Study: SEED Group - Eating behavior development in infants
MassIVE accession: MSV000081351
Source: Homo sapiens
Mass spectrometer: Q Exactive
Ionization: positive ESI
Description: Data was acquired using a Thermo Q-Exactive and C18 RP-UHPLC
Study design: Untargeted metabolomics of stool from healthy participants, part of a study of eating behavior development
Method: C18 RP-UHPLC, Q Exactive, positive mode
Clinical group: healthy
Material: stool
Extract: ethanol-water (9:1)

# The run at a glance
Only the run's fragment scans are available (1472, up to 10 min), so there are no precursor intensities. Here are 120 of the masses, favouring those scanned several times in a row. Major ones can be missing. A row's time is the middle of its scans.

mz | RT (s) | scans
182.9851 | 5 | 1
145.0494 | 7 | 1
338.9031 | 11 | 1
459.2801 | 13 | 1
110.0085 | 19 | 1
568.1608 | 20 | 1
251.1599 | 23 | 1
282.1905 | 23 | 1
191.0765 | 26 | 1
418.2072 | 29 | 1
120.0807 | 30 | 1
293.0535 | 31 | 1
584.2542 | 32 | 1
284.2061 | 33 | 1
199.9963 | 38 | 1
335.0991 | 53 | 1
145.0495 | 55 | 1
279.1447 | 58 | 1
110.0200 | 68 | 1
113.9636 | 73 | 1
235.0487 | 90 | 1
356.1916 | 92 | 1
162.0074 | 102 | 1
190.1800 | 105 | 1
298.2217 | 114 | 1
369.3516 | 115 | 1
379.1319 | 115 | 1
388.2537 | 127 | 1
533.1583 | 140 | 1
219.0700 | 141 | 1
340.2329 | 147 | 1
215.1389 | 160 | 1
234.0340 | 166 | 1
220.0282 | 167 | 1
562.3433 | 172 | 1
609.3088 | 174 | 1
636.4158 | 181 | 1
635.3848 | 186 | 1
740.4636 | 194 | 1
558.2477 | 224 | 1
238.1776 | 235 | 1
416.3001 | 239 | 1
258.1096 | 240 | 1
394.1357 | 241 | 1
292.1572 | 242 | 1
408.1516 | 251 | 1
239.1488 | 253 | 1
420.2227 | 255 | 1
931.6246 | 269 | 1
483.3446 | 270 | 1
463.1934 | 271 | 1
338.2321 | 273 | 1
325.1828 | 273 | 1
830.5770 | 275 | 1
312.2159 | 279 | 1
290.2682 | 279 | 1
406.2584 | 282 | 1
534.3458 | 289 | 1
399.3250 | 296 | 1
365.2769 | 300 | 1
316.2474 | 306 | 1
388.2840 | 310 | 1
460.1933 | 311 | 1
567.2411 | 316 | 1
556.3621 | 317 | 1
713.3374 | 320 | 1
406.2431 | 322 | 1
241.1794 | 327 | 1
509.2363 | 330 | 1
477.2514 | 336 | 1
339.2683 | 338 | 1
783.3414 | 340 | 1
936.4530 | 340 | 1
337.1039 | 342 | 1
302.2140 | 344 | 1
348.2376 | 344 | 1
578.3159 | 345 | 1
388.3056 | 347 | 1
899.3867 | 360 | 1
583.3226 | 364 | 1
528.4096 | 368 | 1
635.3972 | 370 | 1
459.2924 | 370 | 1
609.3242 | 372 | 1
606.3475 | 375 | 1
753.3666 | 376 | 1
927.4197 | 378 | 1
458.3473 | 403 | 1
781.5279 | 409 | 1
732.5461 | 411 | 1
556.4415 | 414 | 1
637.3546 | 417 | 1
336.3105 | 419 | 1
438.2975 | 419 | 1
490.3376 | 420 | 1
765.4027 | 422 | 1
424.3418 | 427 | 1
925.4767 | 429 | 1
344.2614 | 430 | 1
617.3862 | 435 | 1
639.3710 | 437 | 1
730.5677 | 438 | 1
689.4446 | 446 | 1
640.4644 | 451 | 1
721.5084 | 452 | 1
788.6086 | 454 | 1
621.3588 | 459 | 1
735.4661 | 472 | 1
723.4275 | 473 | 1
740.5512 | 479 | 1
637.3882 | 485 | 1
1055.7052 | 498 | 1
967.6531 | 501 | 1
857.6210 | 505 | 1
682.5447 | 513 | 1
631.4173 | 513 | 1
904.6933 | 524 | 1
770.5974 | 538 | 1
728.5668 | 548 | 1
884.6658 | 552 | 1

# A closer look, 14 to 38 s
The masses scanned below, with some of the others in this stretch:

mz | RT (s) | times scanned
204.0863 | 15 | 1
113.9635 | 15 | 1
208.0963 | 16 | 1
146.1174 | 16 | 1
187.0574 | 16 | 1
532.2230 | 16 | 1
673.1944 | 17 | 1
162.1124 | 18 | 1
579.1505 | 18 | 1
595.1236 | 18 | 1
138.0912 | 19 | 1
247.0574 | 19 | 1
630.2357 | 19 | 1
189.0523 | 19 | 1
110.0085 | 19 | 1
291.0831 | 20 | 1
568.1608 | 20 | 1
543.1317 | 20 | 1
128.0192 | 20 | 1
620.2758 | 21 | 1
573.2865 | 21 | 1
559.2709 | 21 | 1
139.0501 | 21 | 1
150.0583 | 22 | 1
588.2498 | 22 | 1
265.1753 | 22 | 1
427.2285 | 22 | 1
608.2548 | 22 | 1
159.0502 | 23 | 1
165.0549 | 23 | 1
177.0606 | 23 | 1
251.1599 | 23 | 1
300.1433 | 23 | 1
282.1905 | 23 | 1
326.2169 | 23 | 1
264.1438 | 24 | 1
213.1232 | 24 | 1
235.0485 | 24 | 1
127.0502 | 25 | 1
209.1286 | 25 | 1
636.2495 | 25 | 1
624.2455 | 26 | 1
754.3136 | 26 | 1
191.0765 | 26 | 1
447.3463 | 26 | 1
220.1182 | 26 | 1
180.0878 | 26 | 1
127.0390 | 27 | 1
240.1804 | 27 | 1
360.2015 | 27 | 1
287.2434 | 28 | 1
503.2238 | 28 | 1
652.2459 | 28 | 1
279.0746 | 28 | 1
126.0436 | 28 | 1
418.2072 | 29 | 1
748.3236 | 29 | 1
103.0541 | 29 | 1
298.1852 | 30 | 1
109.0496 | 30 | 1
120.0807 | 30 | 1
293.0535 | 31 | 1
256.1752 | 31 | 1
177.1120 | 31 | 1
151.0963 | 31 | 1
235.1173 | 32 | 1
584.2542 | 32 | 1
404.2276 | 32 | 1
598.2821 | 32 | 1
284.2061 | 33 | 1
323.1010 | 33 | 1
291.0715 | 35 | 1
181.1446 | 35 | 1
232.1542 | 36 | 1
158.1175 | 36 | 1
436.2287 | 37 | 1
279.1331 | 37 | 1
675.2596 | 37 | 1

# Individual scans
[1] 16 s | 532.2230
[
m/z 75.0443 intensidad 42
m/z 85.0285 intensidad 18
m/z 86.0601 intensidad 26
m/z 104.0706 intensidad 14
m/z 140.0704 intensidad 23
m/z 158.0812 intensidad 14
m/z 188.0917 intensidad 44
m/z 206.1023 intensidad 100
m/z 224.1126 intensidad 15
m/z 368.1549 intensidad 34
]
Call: Likely formula C20H37NO15 ([M+H]+, ion C20H38NO15+). (p = 0.99). Class: Organooxygen compounds.
Peak formulas, by exact mass:
75.0443: C3H7O2+
85.0285: C4H5O2+
86.0601: C4H8NO+
104.0706: C4H10NO2+
140.0704: C7H10NO2+
158.0812: C7H12NO3+
188.0917: C8H14NO4+
206.1023: C8H16NO5+
224.1126: C8H18NO6+
368.1549: C14H26NO10+

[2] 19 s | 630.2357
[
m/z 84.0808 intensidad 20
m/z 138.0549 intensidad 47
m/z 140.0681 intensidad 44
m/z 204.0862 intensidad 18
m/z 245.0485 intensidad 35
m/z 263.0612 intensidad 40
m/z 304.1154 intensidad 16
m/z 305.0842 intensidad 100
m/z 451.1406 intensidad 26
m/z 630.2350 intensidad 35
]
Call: Likely formula C26H41NO15 ([M+Na]+, ion C26H41NNaO15+). (p = 0.84). Class: Organooxygen compounds. Another ion of the same compound would help confirm this.
Peak formulas, by exact mass:
84.0808: C5H10N+
138.0549: C7H8NO2+
140.0681: C5H11NNaO2+
204.0862: C8H14NO5+
263.0612: C6H15O11+
304.1154: C14H19NNaO5+
305.0842: C10H18NaO9+
451.1406: C16H28NaO13+
630.2350: C26H41NNaO15+ (precursor)

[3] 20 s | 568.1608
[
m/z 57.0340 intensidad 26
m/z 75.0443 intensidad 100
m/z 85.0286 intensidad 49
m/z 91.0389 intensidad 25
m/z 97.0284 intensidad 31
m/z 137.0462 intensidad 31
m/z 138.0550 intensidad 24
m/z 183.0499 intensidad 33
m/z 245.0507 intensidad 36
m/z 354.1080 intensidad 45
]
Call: Fragments with one fitting formula: 138.0550 C7H8NO2+, 97.0284 C5H5O2+, 91.0389 C3H7O3+, 85.0286 C4H5O2+, 75.0443 C3H7O2+, 57.0340 C3H5O+. Formula: undetermined. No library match.

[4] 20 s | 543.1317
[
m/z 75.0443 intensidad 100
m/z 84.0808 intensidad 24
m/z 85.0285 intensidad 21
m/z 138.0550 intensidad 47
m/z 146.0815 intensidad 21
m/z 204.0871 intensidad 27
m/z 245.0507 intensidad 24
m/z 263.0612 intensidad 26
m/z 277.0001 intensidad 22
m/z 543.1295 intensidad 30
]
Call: Fragments with one fitting formula: 146.0815 C6H12NO3+, 138.0550 C7H8NO2+, 85.0285 C4H5O2+, 84.0808 C5H10N+, 75.0443 C3H7O2+. Often a marker: 84.0808 (lysine or pipecolate immonium); isomers are possible. Formula candidates: C17H28N4O14P+, score 0.09. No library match.

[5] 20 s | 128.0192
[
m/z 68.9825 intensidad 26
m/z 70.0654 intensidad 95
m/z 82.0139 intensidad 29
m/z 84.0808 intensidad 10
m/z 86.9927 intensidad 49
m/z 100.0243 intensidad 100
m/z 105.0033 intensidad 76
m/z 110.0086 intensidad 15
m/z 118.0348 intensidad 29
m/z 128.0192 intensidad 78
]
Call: Likely magnesium adduct ion: MgC3H6NO3+. (p = 0.73)

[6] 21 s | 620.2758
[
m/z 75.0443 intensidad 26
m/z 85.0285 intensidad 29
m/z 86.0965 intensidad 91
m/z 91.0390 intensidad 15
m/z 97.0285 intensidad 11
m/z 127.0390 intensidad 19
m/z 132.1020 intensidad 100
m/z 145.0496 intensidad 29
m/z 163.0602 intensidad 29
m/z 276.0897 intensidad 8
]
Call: Tentative composition C24H46NO17+. Another ion of the same compound would help confirm this. (p = 0.84).
Peak formulas, by exact mass:
75.0443: C3H7O2+
85.0285: C4H5O2+
86.0965: C5H12N+
91.0390: C3H7O3+
97.0285: C5H5O2+
127.0390: C6H7O3+
132.1020: C6H14NO2+
145.0496: C6H9O4+
163.0602: C6H11O5+

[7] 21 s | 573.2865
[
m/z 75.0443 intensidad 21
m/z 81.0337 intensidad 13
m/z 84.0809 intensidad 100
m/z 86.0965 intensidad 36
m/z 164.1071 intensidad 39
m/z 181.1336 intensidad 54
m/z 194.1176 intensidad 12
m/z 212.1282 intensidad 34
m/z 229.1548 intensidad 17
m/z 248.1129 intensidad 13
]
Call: Tentative composition C23H45N2O14+. (p = 0.54).
Peak formulas, by exact mass:
75.0443: C3H7O2+
81.0337: C5H5O+
84.0809: C5H10N+
86.0965: C5H12N+
164.1071: C10H14NO+
181.1336: C10H17N2O+
194.1176: C11H16NO2+
212.1282: C11H18NO3+
229.1548: C11H21N2O3+
248.1129: C10H18NO6+

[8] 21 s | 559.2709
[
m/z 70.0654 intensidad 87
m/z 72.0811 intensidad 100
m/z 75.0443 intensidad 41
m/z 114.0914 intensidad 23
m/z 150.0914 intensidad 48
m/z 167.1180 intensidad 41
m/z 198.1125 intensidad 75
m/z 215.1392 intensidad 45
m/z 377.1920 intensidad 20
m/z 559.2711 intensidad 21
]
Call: Formula candidates: C22H43N2O14+, score 0.69; C23H39N6O10+, score 0.10. If right, neutral C22H42N2O14, [M+H]+. If C22H43N2O14+: assigned ions: 377.1920 C16H29N2O8+, 215.1392 C10H19N2O3+, 198.1125 C10H16NO3+, 167.1180 C9H15N2O+, 150.0914 C9H12NO+, 114.0914 C6H12NO+, 75.0443 C3H7O2+, 72.0811 C4H10N+, 70.0654 C4H8N+. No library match.

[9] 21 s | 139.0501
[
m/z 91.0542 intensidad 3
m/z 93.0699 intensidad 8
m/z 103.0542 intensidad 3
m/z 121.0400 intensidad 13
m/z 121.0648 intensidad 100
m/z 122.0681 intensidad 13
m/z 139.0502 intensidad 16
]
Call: The ion is C6H7N2O2+. Some main peaks are unassigned, so the spectrum may be mixed.

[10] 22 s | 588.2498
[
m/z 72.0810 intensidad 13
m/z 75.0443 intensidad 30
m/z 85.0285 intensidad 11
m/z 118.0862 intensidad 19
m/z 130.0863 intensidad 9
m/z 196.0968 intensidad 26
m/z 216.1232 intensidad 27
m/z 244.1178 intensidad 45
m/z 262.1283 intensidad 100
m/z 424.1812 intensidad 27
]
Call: The ion is C23H42NO16+. (p = 0.97).
Peak formulas, by exact mass:
72.0810: C4H10N+
75.0443: C3H7O2+
85.0285: C4H5O2+
118.0862: C5H12NO2+
130.0863: C6H12NO2+
196.0968: C10H14NO3+
216.1232: C10H18NO4+
244.1178: C11H18NO5+
262.1283: C11H20NO6+
424.1812: C17H30NO11+

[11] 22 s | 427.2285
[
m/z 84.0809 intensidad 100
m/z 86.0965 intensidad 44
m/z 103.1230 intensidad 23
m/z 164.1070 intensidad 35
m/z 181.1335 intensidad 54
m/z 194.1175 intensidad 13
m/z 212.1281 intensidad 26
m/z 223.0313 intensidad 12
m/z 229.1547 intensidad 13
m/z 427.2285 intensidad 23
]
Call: Likely formula C17H34N2O10 ([M+H]+, ion C17H35N2O10+). (p = 0.93).
Peak formulas, by exact mass:
84.0809: C5H10N+
86.0965: C5H12N+
103.1230: C5H15N2+
164.1070: C10H14NO+
181.1335: C10H17N2O+
194.1175: C11H16NO2+
212.1281: C11H18NO3+
229.1547: C11H21N2O3+
427.2285: C17H35N2O10+ (precursor)

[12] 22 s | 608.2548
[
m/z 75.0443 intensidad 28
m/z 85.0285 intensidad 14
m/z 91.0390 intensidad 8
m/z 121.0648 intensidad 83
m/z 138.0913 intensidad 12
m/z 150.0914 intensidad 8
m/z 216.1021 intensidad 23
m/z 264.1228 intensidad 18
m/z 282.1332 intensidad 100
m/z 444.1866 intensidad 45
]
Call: Comes out with scan 2, and the two masses fit one molecule, C26H41NO15, as [M+Na]+ there and [M+H]+ here. The ion is then C26H42NO15+.
Peak formulas, by exact mass:
75.0443: C3H7O2+
85.0285: C4H5O2+
91.0390: C3H7O3+
121.0648: C8H9O+
138.0913: C8H12NO+
150.0914: C9H12NO+
216.1021: C13H14NO2+
264.1228: C14H18NO4+
282.1332: C14H20NO5+
444.1866: C20H30NO10+

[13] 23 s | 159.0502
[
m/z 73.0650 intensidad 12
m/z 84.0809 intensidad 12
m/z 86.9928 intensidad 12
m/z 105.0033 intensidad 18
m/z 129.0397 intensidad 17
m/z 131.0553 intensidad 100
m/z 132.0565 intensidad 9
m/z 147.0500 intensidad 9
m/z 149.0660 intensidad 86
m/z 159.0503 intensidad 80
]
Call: Neutral losses: CO to 131.0553, CH2O to 129.0397. Formula: undetermined. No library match.

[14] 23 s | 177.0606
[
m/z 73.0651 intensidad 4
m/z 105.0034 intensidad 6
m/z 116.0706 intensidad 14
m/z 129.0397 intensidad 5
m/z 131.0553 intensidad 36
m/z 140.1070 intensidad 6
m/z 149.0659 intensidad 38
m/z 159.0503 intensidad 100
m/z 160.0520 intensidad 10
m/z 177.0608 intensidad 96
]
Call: Neutral losses: H2O to 159.0503, CO to 149.0659, CH2O2 to 131.0553. Formula: undetermined. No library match.

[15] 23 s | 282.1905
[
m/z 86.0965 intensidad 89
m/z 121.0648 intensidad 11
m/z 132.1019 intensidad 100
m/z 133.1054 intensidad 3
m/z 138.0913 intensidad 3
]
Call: Likely formula C12H27NO6 ([M+H]+, ion C12H28NO6+). (p = 0.84).
Peak formulas, by exact mass:
86.0965: C5H12N+
121.0648: C8H9O+
132.1019: C6H14NO2+
Ranked candidates for C12H27NO6 [M+H]+:
OCCOCCOCCOCCN(CCO)CCO (19%)
OCCOCCNCCOCCOCCOCCO (7%)
other (74%)

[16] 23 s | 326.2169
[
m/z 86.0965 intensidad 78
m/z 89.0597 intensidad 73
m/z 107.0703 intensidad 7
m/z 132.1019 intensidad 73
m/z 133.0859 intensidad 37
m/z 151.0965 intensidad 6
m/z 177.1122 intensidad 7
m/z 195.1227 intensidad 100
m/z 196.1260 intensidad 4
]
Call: Tentative composition C14H32NO7+. Another ion of the same compound would help confirm this. (p = 0.80).
Peak formulas, by exact mass:
86.0965: C5H12N+
89.0597: C4H9O2+
107.0703: C4H11O3+
132.1019: C6H14NO2+
151.0965: C6H15O4+
177.1122: C8H17O4+
195.1227: C8H19O5+

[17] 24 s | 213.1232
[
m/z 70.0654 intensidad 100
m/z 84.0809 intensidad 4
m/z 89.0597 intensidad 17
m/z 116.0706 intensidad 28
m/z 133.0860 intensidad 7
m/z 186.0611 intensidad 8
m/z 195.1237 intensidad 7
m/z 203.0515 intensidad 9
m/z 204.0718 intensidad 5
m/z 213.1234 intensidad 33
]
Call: [M+H]+ of C10H16N2O3; a weak lead is Pro-Pro, O=C(O)C1CCCN1C(=O)C1CCCN1 or something close to it. (p = 0.51).
Peak formulas, by exact mass:
70.0654: C4H8N+
89.0597: C4H9O2+
116.0706: C5H10NO2+
213.1234: C10H17N2O3+ (precursor)

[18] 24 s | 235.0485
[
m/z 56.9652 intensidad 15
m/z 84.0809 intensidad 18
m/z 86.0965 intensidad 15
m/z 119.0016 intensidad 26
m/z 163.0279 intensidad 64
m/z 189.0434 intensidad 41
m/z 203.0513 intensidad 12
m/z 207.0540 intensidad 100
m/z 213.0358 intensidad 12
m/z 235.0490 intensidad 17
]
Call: Likely metal adduct ion. (p = 0.90)

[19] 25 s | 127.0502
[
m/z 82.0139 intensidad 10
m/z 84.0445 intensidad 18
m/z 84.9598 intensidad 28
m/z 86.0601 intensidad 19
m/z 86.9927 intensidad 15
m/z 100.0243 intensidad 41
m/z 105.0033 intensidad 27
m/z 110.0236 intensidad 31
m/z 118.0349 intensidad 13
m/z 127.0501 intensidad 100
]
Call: [M+H]+ of C5H6N2O2, probably Thymine, Cc1cnc(O)nc1O.

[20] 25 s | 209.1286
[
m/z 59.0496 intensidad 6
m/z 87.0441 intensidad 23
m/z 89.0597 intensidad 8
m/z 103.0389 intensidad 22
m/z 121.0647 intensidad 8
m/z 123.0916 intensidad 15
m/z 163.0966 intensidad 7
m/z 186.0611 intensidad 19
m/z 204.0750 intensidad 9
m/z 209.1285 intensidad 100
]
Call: Tentative composition C11H17N2O2+. (p = 0.53).
Peak formulas, by exact mass:
59.0496: C3H7O+
87.0441: C4H7O2+
121.0647: C8H9O+
123.0916: C7H11N2+
209.1285: C11H17N2O2+ (precursor)

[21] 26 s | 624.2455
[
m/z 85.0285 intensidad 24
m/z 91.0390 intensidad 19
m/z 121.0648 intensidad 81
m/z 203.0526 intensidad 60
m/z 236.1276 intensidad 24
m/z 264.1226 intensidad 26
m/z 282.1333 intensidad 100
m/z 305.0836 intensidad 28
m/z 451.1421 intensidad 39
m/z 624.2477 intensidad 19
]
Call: Likely formula C24H43NO16 ([M+Na]+, ion C24H43NNaO16+). Another ion of the same compound would help confirm this. (p = 0.72).
Peak formulas, by exact mass:
85.0285: C4H5O2+
91.0390: C3H7O3+
121.0648: C8H9O+
203.0526: C6H12NaO6+
236.1276: C13H18NO3+
264.1226: C14H18NO4+
282.1333: C14H20NO5+
305.0836: C10H18NaO9+
451.1421: C16H28NaO13+
624.2477: C24H43NNaO16+ (precursor)

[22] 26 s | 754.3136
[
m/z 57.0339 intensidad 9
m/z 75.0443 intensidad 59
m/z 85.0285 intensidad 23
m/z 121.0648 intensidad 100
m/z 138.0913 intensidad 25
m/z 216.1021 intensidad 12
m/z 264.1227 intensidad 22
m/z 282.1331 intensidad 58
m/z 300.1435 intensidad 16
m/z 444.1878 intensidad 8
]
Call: Fragments with one fitting formula: 138.0913 C8H12NO+, 121.0648 C8H9O+, 85.0285 C4H5O2+, 75.0443 C3H7O2+, 57.0339 C3H5O+. Formula candidates: C32H52NO19+, score 0.50. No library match.

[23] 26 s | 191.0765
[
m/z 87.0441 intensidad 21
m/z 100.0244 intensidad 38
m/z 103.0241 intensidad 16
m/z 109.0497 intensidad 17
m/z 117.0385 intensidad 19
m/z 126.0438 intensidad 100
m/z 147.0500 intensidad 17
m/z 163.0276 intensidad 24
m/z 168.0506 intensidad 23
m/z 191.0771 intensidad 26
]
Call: Formula: undetermined. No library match.

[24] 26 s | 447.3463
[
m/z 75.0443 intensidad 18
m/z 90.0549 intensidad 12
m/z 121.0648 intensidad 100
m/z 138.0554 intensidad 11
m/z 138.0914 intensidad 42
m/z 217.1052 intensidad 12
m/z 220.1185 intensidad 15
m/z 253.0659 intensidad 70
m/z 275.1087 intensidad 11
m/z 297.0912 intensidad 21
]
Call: Tentative composition C28H47O4+. Some main peaks are unassigned, so the spectrum may be mixed.

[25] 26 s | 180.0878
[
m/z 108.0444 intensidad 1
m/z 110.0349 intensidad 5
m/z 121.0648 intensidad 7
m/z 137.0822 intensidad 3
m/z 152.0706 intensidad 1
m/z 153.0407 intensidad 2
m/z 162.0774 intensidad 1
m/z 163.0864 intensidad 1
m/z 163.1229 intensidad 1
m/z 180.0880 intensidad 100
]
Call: The ion is C7H10N5O+. Another ion of the same compound would help confirm this.

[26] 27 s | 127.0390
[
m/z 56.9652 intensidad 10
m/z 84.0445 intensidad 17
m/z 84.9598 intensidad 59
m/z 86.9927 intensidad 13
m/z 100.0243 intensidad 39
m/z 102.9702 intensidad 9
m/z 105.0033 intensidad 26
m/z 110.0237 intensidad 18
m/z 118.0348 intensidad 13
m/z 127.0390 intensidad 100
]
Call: Formula: undetermined. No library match.

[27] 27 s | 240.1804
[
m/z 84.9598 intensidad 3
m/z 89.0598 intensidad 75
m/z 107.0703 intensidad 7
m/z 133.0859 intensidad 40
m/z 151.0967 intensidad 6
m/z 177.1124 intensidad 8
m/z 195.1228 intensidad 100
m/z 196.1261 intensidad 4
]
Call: [M+NH4]+ of C10H22O5, probably 3,6,9,12-Tetraoxatetradecan-1-ol, CCOCCOCCOCCOCCO. (p = 0.73).
Peak formulas, by exact mass:
89.0598: C4H9O2+
107.0703: C4H11O3+
151.0967: C6H15O4+
177.1124: C8H17O4+
195.1228: C8H19O5+
Ranked candidates for C10H22O5 [M+NH4]+:
3,6,9,12-Tetraoxatetradecan-1-ol, CCOCCOCCOCCOCCO (73%)
other (27%)

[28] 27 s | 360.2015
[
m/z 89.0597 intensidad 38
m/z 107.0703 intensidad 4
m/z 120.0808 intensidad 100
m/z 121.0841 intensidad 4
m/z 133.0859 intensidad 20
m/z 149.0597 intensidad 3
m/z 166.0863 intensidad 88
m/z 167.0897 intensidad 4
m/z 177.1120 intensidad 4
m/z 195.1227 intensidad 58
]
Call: Formula candidates: C17H30NO7+, score 0.89. If C17H30NO7+: assigned ions: 195.1227 C8H19O5+, 166.0863 C9H12NO2+, 89.0597 C4H9O2+. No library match.

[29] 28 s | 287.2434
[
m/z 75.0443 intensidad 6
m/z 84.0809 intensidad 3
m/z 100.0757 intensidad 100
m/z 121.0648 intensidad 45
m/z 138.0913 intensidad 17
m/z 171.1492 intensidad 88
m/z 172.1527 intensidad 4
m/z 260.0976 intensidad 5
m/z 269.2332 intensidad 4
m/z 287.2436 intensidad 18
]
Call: Tentatively N1,N12-Diacetylspermine, CC(=O)NCCCNCCCCNCCCNC(C)=O (C14H30N4O2, [M+H]+). (p = 0.64).
Peak formulas, by exact mass:
75.0443: C3H7O2+
100.0757: C5H10NO+
121.0648: C8H9O+
138.0913: C8H12NO+
171.1492: C9H19N2O+
269.2332: C14H29N4O+
287.2436: C14H31N4O2+ (precursor)
Ranked candidates for C14H30N4O2 [M+H]+:
N1,N12-Diacetylspermine, CC(=O)NCCCNCCCCNCCCNC(C)=O (64%)
other (36%)

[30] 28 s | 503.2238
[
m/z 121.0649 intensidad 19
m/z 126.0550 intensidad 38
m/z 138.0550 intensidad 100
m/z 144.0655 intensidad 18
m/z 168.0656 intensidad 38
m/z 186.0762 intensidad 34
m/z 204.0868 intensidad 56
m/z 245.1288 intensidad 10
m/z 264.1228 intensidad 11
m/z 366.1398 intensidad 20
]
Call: Fragments with one fitting formula: 168.0656 C8H10NO3+, 144.0655 C6H10NO3+, 138.0550 C7H8NO2+, 126.0550 C6H8NO2+, 121.0649 C8H9O+. Formula candidates: C22H35N2O11+, score 0.39. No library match.

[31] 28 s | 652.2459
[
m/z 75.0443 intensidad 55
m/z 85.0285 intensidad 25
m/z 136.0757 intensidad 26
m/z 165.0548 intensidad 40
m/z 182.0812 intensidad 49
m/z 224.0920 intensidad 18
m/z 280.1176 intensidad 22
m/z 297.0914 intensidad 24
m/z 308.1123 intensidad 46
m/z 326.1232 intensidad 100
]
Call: Likely formula C27H41NO17 ([M+H]+, ion C27H42NO17+). (p = 0.90).
Peak formulas, by exact mass:
75.0443: C3H7O2+
85.0285: C4H5O2+
136.0757: C8H10NO+
165.0548: C9H9O3+
182.0812: C9H12NO3+
224.0920: C11H14NO4+
280.1176: C14H18NO5+
297.0914: C21H13O2+
308.1123: C15H18NO6+
326.1232: C15H20NO7+

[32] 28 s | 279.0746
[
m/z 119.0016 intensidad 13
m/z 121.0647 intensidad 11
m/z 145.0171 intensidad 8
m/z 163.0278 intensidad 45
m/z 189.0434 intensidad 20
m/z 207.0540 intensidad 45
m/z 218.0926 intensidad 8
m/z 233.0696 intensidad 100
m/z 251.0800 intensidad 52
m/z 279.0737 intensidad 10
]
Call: Likely metal adduct ion. (p = 0.60)

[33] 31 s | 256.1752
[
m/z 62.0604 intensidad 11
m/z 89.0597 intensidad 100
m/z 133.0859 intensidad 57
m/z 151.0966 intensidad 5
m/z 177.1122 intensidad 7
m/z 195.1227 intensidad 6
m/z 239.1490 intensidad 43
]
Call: The ion is C10H26NO6+. (p = 1.00). Class: Organooxygen compounds.
Peak formulas, by exact mass:
89.0597: C4H9O2+
151.0966: C6H15O4+
177.1122: C8H17O4+
195.1227: C8H19O5+
239.1490: C10H23O6+

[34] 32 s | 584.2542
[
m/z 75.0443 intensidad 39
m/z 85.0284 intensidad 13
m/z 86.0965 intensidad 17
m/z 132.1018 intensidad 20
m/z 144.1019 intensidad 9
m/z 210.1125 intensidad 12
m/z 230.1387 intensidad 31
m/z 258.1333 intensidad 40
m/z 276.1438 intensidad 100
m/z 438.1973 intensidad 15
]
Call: The ion is C24H42NO15+. (p = 0.98).
Peak formulas, by exact mass:
75.0443: C3H7O2+
85.0284: C4H5O2+
86.0965: C5H12N+
132.1018: C6H14NO2+
144.1019: C7H14NO2+
210.1125: C11H16NO3+
230.1387: C11H20NO4+
258.1333: C12H20NO5+
276.1438: C12H22NO6+
438.1973: C18H32NO11+

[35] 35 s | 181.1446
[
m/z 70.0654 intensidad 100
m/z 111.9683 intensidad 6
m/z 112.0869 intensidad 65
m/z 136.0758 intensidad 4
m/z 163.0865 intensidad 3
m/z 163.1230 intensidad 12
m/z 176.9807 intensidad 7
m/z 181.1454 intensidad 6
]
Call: Tentative composition C9H17N4+. The call may need more than this one scan. (p = 0.84).
Peak formulas, by exact mass:
70.0654: C4H8N+
112.0869: C5H10N3+
181.1454: C9H17N4+ (precursor)

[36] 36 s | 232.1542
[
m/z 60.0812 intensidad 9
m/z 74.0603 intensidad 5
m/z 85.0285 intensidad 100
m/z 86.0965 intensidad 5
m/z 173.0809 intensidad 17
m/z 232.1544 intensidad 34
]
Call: [M]+ of CAR 4:0, C11H22NO4; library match, given at the level the spectrum supports. The spectrum gives chain length, not branching or attachment site.
Peak formulas, by exact mass:
60.0812: C3H10N+
85.0285: C4H5O2+
173.0809: C8H13O4+
232.1544: C11H22NO4+ (precursor)

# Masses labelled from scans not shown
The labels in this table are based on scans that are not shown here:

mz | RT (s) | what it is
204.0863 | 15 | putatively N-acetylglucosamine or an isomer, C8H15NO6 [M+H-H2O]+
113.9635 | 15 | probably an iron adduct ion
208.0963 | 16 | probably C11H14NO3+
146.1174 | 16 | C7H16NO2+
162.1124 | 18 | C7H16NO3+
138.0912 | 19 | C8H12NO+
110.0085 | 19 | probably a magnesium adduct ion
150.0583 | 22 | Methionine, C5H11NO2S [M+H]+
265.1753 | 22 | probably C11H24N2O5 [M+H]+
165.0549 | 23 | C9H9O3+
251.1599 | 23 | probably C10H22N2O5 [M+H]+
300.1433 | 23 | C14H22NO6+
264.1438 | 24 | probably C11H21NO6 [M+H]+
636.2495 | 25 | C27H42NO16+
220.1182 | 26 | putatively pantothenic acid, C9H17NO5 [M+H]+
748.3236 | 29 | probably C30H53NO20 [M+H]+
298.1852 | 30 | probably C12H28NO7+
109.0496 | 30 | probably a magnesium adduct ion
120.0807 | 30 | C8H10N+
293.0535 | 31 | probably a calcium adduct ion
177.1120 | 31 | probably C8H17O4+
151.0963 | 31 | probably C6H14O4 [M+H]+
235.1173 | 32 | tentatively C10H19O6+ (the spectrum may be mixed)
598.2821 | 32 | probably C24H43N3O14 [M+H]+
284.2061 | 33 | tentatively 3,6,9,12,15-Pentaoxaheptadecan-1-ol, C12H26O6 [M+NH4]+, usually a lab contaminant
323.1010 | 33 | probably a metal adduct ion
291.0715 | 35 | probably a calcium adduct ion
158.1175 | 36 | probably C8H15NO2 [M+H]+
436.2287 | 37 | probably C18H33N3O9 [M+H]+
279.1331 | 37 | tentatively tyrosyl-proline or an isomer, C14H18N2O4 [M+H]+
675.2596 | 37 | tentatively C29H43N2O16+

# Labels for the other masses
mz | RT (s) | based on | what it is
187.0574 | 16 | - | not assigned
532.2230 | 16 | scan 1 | probably C20H37NO15 [M+H]+
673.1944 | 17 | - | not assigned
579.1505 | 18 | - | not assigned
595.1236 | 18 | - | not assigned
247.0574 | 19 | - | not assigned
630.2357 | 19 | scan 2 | probably C26H41NO15 [M+Na]+
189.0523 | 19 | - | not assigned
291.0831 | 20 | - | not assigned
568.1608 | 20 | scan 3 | not assigned
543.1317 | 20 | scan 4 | not assigned
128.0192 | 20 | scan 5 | probably a magnesium adduct ion
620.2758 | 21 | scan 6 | tentatively C24H46NO17+
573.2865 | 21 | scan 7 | tentatively C23H45N2O14+
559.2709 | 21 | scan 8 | not assigned
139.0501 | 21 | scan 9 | probably C6H7N2O2+ (the spectrum may be mixed)
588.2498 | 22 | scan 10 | C23H42NO16+
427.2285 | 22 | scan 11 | probably C17H34N2O10 [M+H]+
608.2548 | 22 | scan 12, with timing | probably [M+H]+ of the molecule that gives 630.2357 (C26H41NO15)
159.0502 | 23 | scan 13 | not assigned
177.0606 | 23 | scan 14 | not assigned
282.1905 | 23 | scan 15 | probably C12H27NO6 [M+H]+
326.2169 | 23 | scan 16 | tentatively C14H32NO7+
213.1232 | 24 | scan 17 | tentatively Pro-Pro or an isomer, C10H16N2O3 [M+H]+
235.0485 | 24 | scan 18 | probably a metal adduct ion
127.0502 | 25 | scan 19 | likely Thymine, C5H6N2O2 [M+H]+
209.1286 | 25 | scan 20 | tentatively C11H17N2O2+
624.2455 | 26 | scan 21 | probably C24H43NO16 [M+Na]+
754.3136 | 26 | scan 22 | not assigned
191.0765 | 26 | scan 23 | not assigned
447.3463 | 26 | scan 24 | tentatively C28H47O4+ (the spectrum may be mixed)
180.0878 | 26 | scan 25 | probably C7H10N5O+
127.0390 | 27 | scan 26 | not assigned
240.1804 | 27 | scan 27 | likely 3,6,9,12-Tetraoxatetradecan-1-ol, C10H22O5 [M+NH4]+, usually a lab contaminant
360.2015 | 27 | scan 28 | not assigned
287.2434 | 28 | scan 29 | tentatively N1,N12-Diacetylspermine, C14H30N4O2 [M+H]+
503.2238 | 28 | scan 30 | not assigned
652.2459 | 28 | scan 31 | probably C27H41NO17 [M+H]+
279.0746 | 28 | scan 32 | probably a metal adduct ion
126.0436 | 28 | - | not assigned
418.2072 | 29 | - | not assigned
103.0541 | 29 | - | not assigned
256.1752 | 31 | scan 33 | C10H26NO6+
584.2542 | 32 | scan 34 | C24H42NO15+
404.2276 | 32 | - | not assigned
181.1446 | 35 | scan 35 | tentatively C9H17N4+
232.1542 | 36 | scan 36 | putatively CAR 4:0, C11H22NO4 [M]+

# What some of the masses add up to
- At 19 s, 2 masses probably come from one molecule, C26H41NO15: 630.2357 [M+Na]+ and 608.2548 [M+H]+.